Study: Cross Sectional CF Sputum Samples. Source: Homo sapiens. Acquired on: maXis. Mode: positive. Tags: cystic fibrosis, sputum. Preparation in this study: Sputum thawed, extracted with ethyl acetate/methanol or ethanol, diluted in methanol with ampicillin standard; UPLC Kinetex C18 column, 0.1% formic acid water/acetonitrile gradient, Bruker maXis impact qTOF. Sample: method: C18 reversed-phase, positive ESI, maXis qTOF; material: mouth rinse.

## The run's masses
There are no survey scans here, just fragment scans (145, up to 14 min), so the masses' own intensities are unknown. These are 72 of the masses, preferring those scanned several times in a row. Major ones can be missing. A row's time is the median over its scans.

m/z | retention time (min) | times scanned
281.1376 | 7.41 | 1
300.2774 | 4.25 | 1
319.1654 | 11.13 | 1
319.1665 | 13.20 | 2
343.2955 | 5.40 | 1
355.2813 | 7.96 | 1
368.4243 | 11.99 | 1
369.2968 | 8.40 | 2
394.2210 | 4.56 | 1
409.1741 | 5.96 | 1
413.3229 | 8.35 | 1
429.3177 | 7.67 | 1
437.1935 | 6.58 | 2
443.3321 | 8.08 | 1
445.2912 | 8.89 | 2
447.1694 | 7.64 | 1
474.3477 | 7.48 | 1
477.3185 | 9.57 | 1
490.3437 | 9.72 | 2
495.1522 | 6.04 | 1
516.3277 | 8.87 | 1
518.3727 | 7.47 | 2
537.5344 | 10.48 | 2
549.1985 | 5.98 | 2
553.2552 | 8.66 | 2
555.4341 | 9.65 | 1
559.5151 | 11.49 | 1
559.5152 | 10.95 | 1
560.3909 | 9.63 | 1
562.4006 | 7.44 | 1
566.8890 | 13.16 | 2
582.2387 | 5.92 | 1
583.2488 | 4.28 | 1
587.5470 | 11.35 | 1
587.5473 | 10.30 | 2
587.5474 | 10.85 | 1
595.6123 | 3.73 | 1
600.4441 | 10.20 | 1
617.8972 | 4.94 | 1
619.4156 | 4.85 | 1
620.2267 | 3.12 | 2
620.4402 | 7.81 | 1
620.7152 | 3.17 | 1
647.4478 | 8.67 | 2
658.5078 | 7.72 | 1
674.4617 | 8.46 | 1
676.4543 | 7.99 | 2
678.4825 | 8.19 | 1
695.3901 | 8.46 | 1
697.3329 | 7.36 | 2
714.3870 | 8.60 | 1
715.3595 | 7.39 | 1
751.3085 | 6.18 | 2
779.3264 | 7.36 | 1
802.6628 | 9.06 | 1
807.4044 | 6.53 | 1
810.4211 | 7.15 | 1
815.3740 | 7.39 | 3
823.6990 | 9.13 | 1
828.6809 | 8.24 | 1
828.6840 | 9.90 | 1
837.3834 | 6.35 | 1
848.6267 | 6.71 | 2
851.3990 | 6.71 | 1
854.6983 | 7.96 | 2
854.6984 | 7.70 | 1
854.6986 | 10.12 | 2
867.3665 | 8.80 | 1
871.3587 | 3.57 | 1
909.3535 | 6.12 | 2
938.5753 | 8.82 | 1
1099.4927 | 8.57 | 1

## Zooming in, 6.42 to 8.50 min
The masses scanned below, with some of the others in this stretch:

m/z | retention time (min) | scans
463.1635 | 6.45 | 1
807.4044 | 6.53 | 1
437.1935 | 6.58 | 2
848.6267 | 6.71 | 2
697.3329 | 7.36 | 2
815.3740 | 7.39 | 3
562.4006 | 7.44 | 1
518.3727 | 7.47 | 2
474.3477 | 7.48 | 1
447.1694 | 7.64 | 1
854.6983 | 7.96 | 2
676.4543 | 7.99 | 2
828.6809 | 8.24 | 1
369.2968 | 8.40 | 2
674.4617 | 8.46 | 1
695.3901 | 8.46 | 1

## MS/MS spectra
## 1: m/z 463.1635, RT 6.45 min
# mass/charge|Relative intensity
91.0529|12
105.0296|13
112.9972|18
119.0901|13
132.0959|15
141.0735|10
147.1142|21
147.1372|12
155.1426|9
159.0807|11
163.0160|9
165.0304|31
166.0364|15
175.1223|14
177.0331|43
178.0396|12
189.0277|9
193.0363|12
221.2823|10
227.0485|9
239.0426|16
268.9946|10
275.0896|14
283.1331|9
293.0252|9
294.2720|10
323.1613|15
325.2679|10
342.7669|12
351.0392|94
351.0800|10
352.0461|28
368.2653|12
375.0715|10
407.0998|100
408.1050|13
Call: Losses from the precursor: C4H8 to 407.0998. Low-mass fragments fit 147.1372 C8H19O2+. Formula: undetermined. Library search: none.

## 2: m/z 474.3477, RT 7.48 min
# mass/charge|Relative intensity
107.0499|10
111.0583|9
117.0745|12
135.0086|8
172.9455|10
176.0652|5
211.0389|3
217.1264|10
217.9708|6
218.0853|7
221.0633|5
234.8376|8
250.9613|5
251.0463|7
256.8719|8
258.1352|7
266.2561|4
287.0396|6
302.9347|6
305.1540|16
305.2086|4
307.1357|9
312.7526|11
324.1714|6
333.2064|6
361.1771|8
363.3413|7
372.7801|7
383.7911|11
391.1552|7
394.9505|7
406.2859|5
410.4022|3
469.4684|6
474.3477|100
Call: Losses from the precursor: C5H8 to 406.2859. Low-mass fragments fit 107.0499 C7H7O+. Formula: undetermined. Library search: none.

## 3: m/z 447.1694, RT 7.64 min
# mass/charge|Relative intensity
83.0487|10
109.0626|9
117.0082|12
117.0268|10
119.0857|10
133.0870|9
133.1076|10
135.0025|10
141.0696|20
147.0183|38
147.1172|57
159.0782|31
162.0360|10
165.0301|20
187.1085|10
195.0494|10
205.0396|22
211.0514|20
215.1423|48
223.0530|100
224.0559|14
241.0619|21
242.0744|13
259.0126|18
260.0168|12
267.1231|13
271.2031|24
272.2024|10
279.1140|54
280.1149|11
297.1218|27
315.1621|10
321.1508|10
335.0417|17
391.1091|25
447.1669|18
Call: Best ion formula, uncertain: C20H33O7P2+. (p = 0.52).
Annotated peaks:
  83.0487 = C5H7O+
  119.0857 = C9H11+
  133.0870 = C6H13O3+
  141.0696 = C11H9+
  147.1172 = C11H15+
  165.0301 = C5H10O4P+
  205.0396 = C4H15O5P2+
  211.0514 = C10H12O3P+
  215.1423 = C15H19O+
  241.0619 = C11H14O4P+
  259.0126 = C6H13O7P2+
  391.1091 = C16H25O7P2+ loss of C4H8
  447.1669 = precursor

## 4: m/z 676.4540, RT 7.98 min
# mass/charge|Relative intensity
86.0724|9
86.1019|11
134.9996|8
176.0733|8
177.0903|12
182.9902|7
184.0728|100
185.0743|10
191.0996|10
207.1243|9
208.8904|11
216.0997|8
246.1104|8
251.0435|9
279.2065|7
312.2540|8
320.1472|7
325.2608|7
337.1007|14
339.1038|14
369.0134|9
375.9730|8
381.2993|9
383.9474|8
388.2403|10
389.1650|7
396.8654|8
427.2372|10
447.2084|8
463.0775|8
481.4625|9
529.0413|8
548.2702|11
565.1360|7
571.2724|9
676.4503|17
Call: Best ion formula, uncertain: C35H67NO9P+. (p = 0.75).
Annotated peaks:
  177.0903 = C11H13O2+
  184.0728 = C5H15NO4P+
  216.0997 = C6H19NO5P+
  246.1104 = C7H21NO6P+
  279.2065 = C14H32O3P+
  312.2540 = C18H34NO3+
  381.2993 = C23H41O4+
  481.4625 = C31H61O3+
  676.4503 = precursor

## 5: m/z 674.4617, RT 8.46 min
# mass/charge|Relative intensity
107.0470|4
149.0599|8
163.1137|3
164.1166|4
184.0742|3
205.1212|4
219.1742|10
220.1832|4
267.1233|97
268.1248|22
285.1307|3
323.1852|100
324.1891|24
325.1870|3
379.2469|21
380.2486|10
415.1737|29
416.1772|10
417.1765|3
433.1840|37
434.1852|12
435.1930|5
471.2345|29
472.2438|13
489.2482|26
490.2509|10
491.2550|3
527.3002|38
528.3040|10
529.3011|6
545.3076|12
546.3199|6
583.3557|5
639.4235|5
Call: [M+NH4]+ of C39H60O8, probably CC(C)(C)c1cc(CCC(=O)OCC(CO)(CO)COC(=O)CCc2cc(C(C)(C)C)c(O)c(C(C)(C)C)c2)cc(C(C)(C)C)c1O. (p = 0.74).
Annotated peaks:
  149.0599 = C9H9O2+
  205.1212 = C13H17O2+
  219.1742 = C15H23O+ from *Cc1cc(C(C)(C)C)c(O)c(C(C)(C)C)c1
  267.1233 = C14H19O5+
  323.1852 = C18H27O5+
  379.2469 = C22H35O5+
  433.1840 = C23H29O8+
  472.2438 = C27H36O7+•
  489.2482 = C27H37O8+
  545.3076 = C31H45O8+
  639.4235 = C39H59O7+ loss of H2O + NH3
Chance of each structure for C39H60O8 [M+NH4]+:
  CC(C)(C)c1cc(CCC(=O)OCC(CO)(CO)COC(=O)CCc2cc(C(C)(C)C)c(O)c(C(C)(C)C)c2)cc(C(C)(C)C)c1O: 74%
  something else: 26%

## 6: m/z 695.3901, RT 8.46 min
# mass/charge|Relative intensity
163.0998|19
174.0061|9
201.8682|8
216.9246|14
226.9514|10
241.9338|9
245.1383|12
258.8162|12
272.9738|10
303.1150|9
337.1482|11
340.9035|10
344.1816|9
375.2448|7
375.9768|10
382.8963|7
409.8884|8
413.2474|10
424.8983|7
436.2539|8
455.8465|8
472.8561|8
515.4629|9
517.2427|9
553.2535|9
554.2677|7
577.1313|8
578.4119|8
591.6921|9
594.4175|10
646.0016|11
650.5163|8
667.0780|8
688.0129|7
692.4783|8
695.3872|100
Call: Elutes with scan 5, and the two masses fit one molecule, C39H60O8, as [M+NH4]+ there and [M+K]+ here. So this ion is probably C39H60KO8+.

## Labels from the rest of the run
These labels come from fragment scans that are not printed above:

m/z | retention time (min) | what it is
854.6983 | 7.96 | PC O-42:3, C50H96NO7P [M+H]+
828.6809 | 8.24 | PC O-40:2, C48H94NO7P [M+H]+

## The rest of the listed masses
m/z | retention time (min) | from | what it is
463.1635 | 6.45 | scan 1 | unknown
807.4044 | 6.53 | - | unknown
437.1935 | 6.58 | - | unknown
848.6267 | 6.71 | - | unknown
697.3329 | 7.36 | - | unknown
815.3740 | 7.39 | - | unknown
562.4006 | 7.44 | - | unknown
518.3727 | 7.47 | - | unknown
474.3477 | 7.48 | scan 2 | unknown
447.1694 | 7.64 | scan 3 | tentatively C20H33O7P2+
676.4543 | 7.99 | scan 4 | tentatively C35H67NO9P+
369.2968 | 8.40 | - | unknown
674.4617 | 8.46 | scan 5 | likely CC(C)(C)c1cc(CCC(=O)OCC(CO)(CO)COC(=O)CCc2cc(C(C)(C)C)c(O)c(C(C)(C)C)c2)cc(C(C)(C)C)c1O, C39H60O8 [M+NH4]+, usually a lab contaminant
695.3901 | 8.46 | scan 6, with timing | probably [M+K]+ of the molecule that gives 674.4617 (C39H60O8), usually a lab contaminant

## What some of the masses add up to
- At 8.46 min, 2 masses probably come from one molecule, likely CC(C)(C)c1cc(CCC(=O)OCC(CO)(CO)COC(=O)CCc2cc(C(C)(C)C)c(O)c(C(C)(C)C)c2)cc(C(C)(C)C)c1O (C39H60O8), usually a lab contaminant: 674.4617 [M+NH4]+ and 695.3901 [M+K]+.